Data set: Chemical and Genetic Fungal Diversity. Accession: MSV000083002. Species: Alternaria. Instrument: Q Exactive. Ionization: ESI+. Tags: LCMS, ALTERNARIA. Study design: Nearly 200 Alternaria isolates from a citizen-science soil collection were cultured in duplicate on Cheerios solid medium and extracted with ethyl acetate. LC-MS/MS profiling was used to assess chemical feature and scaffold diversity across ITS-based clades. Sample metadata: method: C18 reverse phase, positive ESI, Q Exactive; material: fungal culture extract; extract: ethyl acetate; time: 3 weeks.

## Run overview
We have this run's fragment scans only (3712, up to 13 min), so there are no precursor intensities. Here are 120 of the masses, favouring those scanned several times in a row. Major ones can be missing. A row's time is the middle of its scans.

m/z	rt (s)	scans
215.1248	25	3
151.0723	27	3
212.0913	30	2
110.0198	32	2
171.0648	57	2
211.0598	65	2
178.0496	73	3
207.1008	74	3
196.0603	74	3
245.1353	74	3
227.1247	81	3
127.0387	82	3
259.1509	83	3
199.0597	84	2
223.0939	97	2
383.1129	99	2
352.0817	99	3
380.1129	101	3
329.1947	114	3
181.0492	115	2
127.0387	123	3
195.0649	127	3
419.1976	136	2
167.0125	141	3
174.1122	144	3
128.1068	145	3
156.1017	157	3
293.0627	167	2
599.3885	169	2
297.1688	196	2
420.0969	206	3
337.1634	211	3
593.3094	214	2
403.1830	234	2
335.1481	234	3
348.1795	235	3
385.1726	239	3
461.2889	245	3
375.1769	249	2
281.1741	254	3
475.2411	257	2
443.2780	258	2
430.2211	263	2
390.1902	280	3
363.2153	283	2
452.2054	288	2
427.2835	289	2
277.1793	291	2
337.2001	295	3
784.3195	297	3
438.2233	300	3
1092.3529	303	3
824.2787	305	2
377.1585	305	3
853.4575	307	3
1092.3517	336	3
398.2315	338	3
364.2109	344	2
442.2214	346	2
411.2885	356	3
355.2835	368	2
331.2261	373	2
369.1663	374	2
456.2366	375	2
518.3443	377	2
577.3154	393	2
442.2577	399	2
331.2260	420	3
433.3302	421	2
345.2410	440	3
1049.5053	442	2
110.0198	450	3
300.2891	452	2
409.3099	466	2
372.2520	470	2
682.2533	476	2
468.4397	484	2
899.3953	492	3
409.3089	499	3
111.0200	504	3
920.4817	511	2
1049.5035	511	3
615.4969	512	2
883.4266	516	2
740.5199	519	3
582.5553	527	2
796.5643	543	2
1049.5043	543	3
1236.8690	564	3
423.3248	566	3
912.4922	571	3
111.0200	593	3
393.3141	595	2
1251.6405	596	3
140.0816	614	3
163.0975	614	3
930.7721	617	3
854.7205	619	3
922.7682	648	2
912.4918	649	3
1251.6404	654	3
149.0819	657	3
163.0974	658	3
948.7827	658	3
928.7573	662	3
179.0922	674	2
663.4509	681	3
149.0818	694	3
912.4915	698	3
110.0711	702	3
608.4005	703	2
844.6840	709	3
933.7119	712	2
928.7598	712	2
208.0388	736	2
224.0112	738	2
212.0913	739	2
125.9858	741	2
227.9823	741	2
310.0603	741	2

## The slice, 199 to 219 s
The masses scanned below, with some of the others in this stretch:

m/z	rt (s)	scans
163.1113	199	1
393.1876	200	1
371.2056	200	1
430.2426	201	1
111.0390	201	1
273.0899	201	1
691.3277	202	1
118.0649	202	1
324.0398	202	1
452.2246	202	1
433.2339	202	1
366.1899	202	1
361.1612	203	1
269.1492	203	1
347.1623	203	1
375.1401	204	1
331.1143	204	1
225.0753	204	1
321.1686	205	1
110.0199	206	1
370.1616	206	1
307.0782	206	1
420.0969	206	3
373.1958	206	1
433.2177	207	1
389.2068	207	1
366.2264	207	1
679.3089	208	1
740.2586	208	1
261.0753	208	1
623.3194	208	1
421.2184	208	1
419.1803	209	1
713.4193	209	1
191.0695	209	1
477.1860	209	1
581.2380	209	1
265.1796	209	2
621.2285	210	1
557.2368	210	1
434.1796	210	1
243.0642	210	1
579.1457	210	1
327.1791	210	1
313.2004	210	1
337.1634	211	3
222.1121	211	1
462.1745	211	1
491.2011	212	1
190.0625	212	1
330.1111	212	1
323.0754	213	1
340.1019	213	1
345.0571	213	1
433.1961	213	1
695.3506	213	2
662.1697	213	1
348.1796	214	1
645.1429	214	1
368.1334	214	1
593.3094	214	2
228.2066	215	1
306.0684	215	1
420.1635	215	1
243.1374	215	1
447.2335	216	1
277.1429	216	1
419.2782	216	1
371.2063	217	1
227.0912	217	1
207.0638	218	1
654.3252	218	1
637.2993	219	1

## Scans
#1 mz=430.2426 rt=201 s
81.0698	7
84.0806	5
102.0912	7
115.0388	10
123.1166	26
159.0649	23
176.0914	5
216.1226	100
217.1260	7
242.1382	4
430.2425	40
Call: [M+H]+ of C21H35NO8, probably COC(=O)CCC(=O)OCCN1C(C)(C)CC(OC(=O)CCC(=O)OC)CC1(C)C.
Structure candidates for C21H35NO8 [M+H]+, most likely first:
- COC(=O)CCC(=O)OCCN1C(C)(C)CC(OC(=O)CCC(=O)OC)CC1(C)C: 78%
- none of these: 22%
Assigned peaks:
- 81.0698 C6H9+
- 84.0806 C5H10N+ tetrahydropyridinium (piperidine type)
- 102.0912 C5H12NO+
- 115.0388 C5H7O3+ (*C(=O)CCC(=O)OC)
- 123.1166 C9H15+
- 159.0649 C7H11O4+ (*CCOC(=O)CCC(=O)OC)
- 176.0914 C7H14NO4+
- 216.1226 C10H18NO4+
- 242.1382 C12H20NO4+
- 430.2425 precursor

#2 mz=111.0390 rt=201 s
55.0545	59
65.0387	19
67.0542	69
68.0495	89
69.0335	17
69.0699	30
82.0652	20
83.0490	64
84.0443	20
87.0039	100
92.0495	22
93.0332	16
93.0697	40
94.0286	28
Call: No annotation.

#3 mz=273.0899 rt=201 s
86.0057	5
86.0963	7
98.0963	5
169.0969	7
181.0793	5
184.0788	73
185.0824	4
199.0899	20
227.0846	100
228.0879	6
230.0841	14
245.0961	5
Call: Likely formula C11H16N2O4S ([M+H]+, ion C11H17N2O4S+).
Assigned peaks:
- 86.0057 C3H4NS+
- 86.0963 C5H12N+
- 98.0963 C6H12N+
- 169.0969 C8H13N2O2+
- 181.0793 C9H13N2S+ loss of C2H4O4
- 184.0788 C9H14NOS+ loss of C2H3NO3
- 199.0899 C9H15N2OS+ loss of C2H2O3
- 227.0846 C10H15N2O2S+ loss of CH2O2
- 230.0841 C10H16NO3S+ loss of HNCO

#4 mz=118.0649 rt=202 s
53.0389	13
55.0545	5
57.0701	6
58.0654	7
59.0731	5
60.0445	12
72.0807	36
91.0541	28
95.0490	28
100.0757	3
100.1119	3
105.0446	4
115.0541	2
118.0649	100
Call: Ion formula probably C8H8N+.

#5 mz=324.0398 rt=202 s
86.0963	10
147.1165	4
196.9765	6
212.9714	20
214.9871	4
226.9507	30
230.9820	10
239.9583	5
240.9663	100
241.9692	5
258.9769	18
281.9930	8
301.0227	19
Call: Candidate ion formulas, none certain: C12H16Cl2NO5+ 0.16. Small ions: 86.0963 C5H12N+.

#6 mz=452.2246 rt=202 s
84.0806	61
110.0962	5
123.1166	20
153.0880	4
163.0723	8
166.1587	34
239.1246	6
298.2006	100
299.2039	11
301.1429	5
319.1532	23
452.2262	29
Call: Comes out with scan 1, and together they fit one molecule, C21H35NO8, as [M+H]+ there and [M+Na]+ here. [M+Na]+ of C21H35NO8; best candidate, uncertain: COC(=O)CCC(=O)OCCN1C(C)(C)CC(OC(=O)CCC(=O)OC)CC1(C)C.
Structure candidates for C21H35NO8 [M+Na]+, most likely first:
- COC(=O)CCC(=O)OCCN1C(C)(C)CC(OC(=O)CCC(=O)OC)CC1(C)C: 51%
- none of these: 49%
Assigned peaks:
- 84.0806 C5H10N+
- 110.0962 C7H12N+
- 123.1166 C9H15+
- 153.0880 C7H14NaO2+
- 163.0723 C8H12NaO2+
- 166.1587 C11H20N+
- 239.1246 C11H20NaO4+
- 298.2006 C16H28NO4+
- 301.1429 C18H21O4+
- 319.1532 C18H23O5+
- 452.2262 precursor

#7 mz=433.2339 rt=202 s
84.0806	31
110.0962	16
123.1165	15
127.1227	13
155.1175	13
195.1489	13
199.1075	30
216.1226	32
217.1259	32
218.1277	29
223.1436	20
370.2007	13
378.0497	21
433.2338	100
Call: Small ions: 155.1175 C8H15N2O+, 127.1227 C7H15N2+, 123.1165 C9H15+, 110.0962 C7H12N+, 84.0806 C5H10N+. Commonly read as 84.0806 (lysine or pipecolate immonium), though other structures fit.

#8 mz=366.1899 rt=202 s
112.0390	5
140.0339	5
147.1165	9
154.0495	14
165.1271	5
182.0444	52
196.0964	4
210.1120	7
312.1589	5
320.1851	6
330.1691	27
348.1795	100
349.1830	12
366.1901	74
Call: Likely formula C19H27NO6 ([M+H]+, ion C19H28NO6+).
Assigned peaks:
- 112.0390 C5H6NO2+
- 140.0339 C6H6NO3+
- 147.1165 C11H15+
- 154.0495 C7H8NO3+
- 165.1271 C11H17O+
- 182.0444 C8H8NO4+
- 196.0964 C10H14NO3+
- 210.1120 C11H16NO3+
- 312.1589 C19H22NO3+ loss of 3 H2O
- 320.1851 C18H26NO4+ loss of CH2O2
- 330.1691 C19H24NO4+ loss of 2 H2O
- 348.1795 C19H26NO5+ loss of H2O
- 366.1901 precursor

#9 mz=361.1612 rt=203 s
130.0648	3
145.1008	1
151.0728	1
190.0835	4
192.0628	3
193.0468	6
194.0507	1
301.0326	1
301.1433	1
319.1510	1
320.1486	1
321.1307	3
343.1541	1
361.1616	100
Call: Ion formula probably C18H26NaO6+.
Assigned peaks:
- 145.1008 C11H13+
- 151.0728 C7H12NaO2+
- 193.0468 C8H10NaO4+
- 301.1433 C18H21O4+
- 319.1510 C16H24NaO5+ loss of C2H2O
- 321.1307 C15H22NaO6+ loss of C3H4
- 361.1616 precursor

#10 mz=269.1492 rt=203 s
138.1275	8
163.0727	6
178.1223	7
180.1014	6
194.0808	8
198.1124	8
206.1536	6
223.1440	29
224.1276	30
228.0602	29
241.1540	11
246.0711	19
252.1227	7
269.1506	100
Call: Ion formula probably C13H21N2O4+.
Assigned peaks:
- 138.1275 C9H16N+
- 178.1223 C11H16NO+ loss of C2H5NO3
- 180.1014 C10H14NO2+ loss of C3H7NO2
- 194.0808 C10H12NO3+ loss of C3H9NO
- 198.1124 C10H16NO3+ loss of C3H5NO
- 223.1440 C12H19N2O2+ loss of CH2O2
- 224.1276 C12H18NO3+ loss of CH3NO
- 241.1540 C12H21N2O3+ loss of CO
- 252.1227 C13H18NO4+ loss of NH3
- 269.1506 precursor

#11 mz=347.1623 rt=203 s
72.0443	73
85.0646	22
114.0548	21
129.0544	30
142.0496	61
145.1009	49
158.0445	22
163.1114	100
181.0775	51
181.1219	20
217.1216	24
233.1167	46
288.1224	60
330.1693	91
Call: Small ions: 163.1114 C11H15O+, 158.0445 C6H8NO4+, 145.1009 C11H13+, 142.0496 C6H8NO3+, 129.0544 C6H9O3+, 114.0548 C5H8NO2+, 85.0646 C5H9O+, 72.0443 C3H6NO+.

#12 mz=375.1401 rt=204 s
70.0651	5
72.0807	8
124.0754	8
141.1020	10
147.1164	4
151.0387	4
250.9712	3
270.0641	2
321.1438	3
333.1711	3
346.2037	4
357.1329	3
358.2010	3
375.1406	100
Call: Candidate ion formulas, none certain: C16H19N6O5+ 0.48; C16H27N2O4S2+ 0.13; C15H23N2O9+ 0.08. Small ions: 147.1164 C11H15+, 141.1020 C7H13N2O+, 124.0754 C7H10NO+, 72.0807 C4H10N+, 70.0651 C4H8N+. Commonly read as 70.0651 (proline immonium), though other structures fit.

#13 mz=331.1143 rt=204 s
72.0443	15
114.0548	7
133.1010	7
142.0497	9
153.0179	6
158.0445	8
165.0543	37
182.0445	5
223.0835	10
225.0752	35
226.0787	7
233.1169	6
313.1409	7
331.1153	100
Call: Likely formula C16H20O6 ([M+Na]+, ion C16H20NaO6+). This scan alone may not settle the call.
Structure candidates for C16H20O6 [M+Na]+, most likely first:
- 11-Hydroxycurvularin, CC1CCCC(O)CC(=O)c2c(O)cc(O)cc2CC(=O)O1: 15%
- none of these: 85%
Assigned peaks:
- 133.1010 C10H13+
- 153.0179 C7H5O4+
- 165.0543 C9H9O3+
- 225.0752 C11H13O5+
- 233.1169 C14H17O3+ loss of C2H3NaO3
- 331.1153 precursor

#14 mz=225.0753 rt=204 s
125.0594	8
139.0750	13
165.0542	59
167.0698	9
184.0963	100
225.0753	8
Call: Ion formula probably C11H13O5+. Much of the strong signal is not assigned to this ion.

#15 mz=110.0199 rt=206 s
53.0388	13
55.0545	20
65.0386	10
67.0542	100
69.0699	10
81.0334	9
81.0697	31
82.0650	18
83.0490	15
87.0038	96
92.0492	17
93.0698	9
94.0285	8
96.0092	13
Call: Small ions: 65.0386 C5H5+.

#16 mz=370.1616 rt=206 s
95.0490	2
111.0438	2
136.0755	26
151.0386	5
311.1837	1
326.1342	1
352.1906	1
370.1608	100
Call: Ion formula probably C19H25NNaO5+. This ion alone may not settle the call.
Assigned peaks:
- 95.0490 C6H7O+
- 111.0438 C6H7O2+
- 136.0755 C8H10NO+
- 151.0386 C8H7O3+
- 370.1608 precursor

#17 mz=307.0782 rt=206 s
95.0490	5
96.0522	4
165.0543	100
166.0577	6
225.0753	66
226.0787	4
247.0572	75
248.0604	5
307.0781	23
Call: Likely formula C13H16O7 ([M+Na]+, ion C13H16NaO7+).
Assigned peaks:
- 95.0490 C6H7O+
- 165.0543 C9H9O3+
- 225.0753 C11H13O5+ loss of C2H3NaO2
- 247.0572 C11H12NaO5+ loss of C2H4O2
- 307.0781 precursor

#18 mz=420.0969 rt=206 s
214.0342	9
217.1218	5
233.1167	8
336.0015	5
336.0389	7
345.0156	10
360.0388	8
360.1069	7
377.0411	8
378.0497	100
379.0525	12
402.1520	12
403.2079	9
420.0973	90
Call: Likely metal adduct ion.

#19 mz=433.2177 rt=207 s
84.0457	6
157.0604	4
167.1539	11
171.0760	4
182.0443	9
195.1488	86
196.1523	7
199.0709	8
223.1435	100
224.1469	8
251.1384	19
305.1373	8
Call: Candidate ion formulas, none certain: C20H37N2O4S2+ 0.23; C19H33N2O9+ 0.09; C20H29N6O5+ 0.09. Small ions: 167.1539 C10H19N2+.

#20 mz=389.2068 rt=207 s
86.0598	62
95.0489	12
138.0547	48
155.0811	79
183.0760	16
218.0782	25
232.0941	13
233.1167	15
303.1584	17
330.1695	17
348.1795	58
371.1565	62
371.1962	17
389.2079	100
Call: Ion formula C21H29N2O5+; adduct and structure open.
Assigned peaks:
- 86.0598 C4H8NO+
- 95.0489 C6H7O+
- 138.0547 C7H8NO2+
- 155.0811 C7H11N2O2+
- 183.0760 C8H11N2O3+
- 233.1167 C14H17O3+
- 303.1584 C18H23O4+ loss of C3H6N2O
- 330.1695 C19H24NO4+ loss of C2H5NO
- 348.1795 C19H26NO5+ loss of C2H3N
- 371.1962 C21H27N2O4+ loss of H2O
- 389.2079 precursor

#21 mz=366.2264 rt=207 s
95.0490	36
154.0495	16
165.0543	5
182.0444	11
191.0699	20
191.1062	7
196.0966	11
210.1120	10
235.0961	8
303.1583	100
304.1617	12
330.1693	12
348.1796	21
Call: Ion formula probably C20H32NO5+.
Assigned peaks:
- 95.0490 C6H7O+
- 154.0495 C7H8NO3+
- 165.0543 C9H9O3+
- 182.0444 C8H8NO4+
- 191.0699 C11H11O3+
- 191.1062 C12H15O2+
- 196.0966 C10H14NO3+
- 210.1120 C11H16NO3+
- 235.0961 C13H15O4+
- 303.1583 C18H23O4+

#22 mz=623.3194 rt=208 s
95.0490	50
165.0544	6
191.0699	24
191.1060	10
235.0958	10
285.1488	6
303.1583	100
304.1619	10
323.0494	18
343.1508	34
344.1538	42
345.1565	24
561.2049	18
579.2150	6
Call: Small ions: 95.0490 C6H7O+.

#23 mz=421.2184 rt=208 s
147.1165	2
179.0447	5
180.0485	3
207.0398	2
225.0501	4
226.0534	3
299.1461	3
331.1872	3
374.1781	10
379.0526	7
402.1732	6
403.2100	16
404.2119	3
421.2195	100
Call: Ion formula probably C21H34NaO7+.

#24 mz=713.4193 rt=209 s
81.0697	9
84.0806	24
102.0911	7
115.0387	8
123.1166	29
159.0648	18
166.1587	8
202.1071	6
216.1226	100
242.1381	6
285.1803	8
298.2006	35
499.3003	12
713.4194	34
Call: Ion formula probably C36H61N2O12+.
Assigned peaks:
- 81.0697 C6H9+
- 84.0806 C5H10N+
- 102.0911 C5H12NO+
- 115.0387 C5H7O3+
- 123.1166 C9H15+
- 159.0648 C7H11O4+
- 166.1587 C11H20N+
- 202.1071 C9H16NO4+
- 216.1226 C10H18NO4+
- 242.1381 C12H20NO4+
- 285.1803 C14H25N2O4+
- 298.2006 C16H28NO4+
- 499.3003 C25H43N2O8+
- 713.4194 precursor

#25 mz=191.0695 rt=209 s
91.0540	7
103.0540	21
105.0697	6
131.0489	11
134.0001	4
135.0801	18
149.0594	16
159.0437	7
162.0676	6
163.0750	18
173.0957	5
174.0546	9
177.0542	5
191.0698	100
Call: Ion formula C11H11O3+; adduct and structure open.
Assigned peaks:
- 91.0540 C7H7+
- 103.0540 C8H7+ loss of C3H4O3
- 105.0697 C8H9+ loss of C3H2O3
- 131.0489 C9H7O+ loss of C2H4O2
- 135.0801 C9H11O+ loss of C2O2
- 149.0594 C9H9O2+ loss of C2H2O
- 159.0437 C10H7O2+ loss of CH4O
- 162.0676 C10H10O2+•
- 163.0750 C10H11O2+ loss of CO
- 177.0542 C10H9O3+ loss of CH2
- 191.0698 precursor

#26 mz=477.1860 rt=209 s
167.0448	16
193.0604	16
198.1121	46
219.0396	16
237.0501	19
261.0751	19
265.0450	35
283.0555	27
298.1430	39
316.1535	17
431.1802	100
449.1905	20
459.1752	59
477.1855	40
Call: Likely formula C23H28N2O9 ([M+H]+, ion C23H29N2O9+).
Assigned peaks:
- 167.0448 C7H7N2O3+
- 193.0604 C9H9N2O3+
- 198.1121 C10H16NO3+
- 219.0396 C10H7N2O4+
- 237.0501 C10H9N2O5+
- 261.0751 C14H13O5+
- 265.0450 C11H9N2O6+
- 283.0555 C11H11N2O7+
- 298.1430 C18H20NO3+
- 316.1535 C18H22NO4+
- 431.1802 C22H27N2O7+ loss of CH2O2
- 449.1905 C22H29N2O8+ loss of CO
- 459.1752 C23H27N2O8+ loss of H2O
- 477.1855 precursor

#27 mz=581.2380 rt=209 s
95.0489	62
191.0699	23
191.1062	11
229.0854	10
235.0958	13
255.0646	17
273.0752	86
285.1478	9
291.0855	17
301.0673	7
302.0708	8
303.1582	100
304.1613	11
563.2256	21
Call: Likely formula C32H36O10 ([M+H]+, ion C32H37O10+).
Assigned peaks:
- 95.0489 C6H7O+
- 191.0699 C11H11O3+
- 191.1062 C12H15O2+
- 229.0854 C14H13O3+
- 235.0958 C13H15O4+
- 255.0646 C15H11O4+
- 273.0752 C15H13O5+
- 285.1478 C18H21O3+
- 291.0855 C15H15O6+
- 303.1582 C18H23O4+
- 563.2256 C32H35O9+ loss of H2O

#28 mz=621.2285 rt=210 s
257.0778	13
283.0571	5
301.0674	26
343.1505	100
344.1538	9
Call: Candidate ion formulas, none certain: C32H38NaO11+ 0.46; C27H42O14P+ 0.27.

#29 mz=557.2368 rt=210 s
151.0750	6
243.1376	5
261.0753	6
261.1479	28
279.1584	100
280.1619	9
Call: Ion formula C30H37O10+; adduct and structure open.
Assigned peaks:
- 151.0750 C9H11O2+
- 243.1376 C16H19O2+
- 261.0753 C14H13O5+
- 261.1479 C16H21O3+
- 279.1584 C16H23O4+

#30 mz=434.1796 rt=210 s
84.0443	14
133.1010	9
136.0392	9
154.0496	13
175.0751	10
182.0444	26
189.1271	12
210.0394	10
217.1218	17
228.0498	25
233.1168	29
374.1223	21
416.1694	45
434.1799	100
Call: Ion formula C22H28NO8+; adduct and structure open.
Assigned peaks:
- 84.0443 C4H6NO+
- 133.1010 C10H13+
- 136.0392 C7H6NO2+
- 154.0496 C7H8NO3+
- 175.0751 C11H11O2+
- 182.0444 C8H8NO4+
- 189.1271 C13H17O+
- 210.0394 C9H8NO5+
- 217.1218 C14H17O2+
- 228.0498 C9H10NO6+
- 233.1168 C14H17O3+
- 374.1223 C19H20NO7+ loss of C3H8O
- 416.1694 C22H26NO7+ loss of H2O
- 434.1799 precursor

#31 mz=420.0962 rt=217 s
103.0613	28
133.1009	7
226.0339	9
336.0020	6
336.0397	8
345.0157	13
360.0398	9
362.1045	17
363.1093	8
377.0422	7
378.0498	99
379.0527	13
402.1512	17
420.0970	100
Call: Likely iron adduct ion: FeC18H24N2O6+.

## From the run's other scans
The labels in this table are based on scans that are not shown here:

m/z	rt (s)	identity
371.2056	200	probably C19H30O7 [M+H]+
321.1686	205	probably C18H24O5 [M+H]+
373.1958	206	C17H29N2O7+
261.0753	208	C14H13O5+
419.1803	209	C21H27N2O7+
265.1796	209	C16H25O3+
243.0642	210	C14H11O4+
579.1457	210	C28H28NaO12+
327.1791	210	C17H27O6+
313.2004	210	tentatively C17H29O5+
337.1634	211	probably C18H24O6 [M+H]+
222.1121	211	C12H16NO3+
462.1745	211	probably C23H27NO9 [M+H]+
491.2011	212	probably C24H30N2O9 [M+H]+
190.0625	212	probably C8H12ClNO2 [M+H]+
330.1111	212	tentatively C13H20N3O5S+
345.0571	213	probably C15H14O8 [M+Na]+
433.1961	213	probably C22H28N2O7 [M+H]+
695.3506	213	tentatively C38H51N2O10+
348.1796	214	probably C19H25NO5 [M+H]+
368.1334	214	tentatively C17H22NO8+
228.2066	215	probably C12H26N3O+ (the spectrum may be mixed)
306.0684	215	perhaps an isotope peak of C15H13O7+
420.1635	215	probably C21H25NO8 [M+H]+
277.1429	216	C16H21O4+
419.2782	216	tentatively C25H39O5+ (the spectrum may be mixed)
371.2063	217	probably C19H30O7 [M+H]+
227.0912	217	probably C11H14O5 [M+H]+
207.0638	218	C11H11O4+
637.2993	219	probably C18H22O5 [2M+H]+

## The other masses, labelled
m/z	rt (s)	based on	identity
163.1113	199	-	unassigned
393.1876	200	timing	probably [M+Na]+ of the molecule that gives 371.2056 (C19H30O7)
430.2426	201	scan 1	likely COC(=O)CCC(=O)OCCN1C(C)(C)CC(OC(=O)CCC(=O)OC)CC1(C)C, C21H35NO8 [M+H]+, usually a lab contaminant
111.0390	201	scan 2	unassigned
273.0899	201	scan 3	probably C11H16N2O4S [M+H]+
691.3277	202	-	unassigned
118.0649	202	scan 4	tentatively C8H8N+
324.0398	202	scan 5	unassigned
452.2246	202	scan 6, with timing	probably [M+Na]+ of the molecule that gives 430.2426 (C21H35NO8), usually a lab contaminant
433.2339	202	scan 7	unassigned
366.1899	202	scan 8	probably C19H27NO6 [M+H]+
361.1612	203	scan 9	tentatively C18H26NaO6+
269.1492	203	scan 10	tentatively C13H21N2O4+
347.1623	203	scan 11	unassigned
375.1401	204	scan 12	unassigned
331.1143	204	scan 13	probably C16H20O6 [M+Na]+
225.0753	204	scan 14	tentatively C11H13O5+ (the spectrum may be mixed)
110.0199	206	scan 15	unassigned
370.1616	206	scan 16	tentatively C19H25NNaO5+
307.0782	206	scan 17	probably C13H16O7 [M+Na]+
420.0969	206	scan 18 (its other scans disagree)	probably a metal adduct ion
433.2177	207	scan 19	unassigned
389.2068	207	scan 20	C21H29N2O5+
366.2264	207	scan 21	tentatively C20H32NO5+
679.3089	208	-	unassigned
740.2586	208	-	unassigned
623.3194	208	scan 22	unassigned
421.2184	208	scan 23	tentatively C21H34NaO7+
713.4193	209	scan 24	tentatively C36H61N2O12+
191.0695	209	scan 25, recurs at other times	C11H11O3+ (perhaps background, or a peak's tail)
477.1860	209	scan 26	probably C23H28N2O9 [M+H]+
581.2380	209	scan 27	probably C32H36O10 [M+H]+
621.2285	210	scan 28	unassigned
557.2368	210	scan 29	C30H37O10+
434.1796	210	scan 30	C22H28NO8+
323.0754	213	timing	probably [M+H]+ of the molecule that gives 345.0571 (C15H14O8)
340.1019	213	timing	probably [M+NH4]+ of the molecule that gives 345.0571 (C15H14O8)
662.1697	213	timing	probably [2M+NH4]+ of the molecule that gives 345.0571 (C15H14O8)
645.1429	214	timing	probably [2M+H]+ of the molecule that gives 345.0571 (C15H14O8)
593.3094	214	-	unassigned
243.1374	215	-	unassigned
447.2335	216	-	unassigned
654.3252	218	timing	probably [2M+NH4]+ of the molecule that gives 637.2993 (C18H22O5)

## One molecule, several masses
- At 200 s, 2 masses probably come from one molecule, C19H30O7: 371.2056 [M+H]+ and 393.1876 [M+Na]+.
- At 201 s, 2 masses probably come from one molecule, likely COC(=O)CCC(=O)OCCN1C(C)(C)CC(OC(=O)CCC(=O)OC)CC1(C)C (C21H35NO8), usually a lab contaminant: 430.2426 [M+H]+ and 452.2246 [M+Na]+.
- At 213 s, 5 masses probably come from one molecule, C15H14O8: 345.0571 [M+Na]+, 323.0754 [M+H]+, 340.1019 [M+NH4]+, 645.1429 [2M+H]+ and 662.1697 [2M+NH4]+.
- At 219 s, 2 masses probably come from one molecule, C18H22O5: 637.2993 [2M+H]+ and 654.3252 [2M+NH4]+.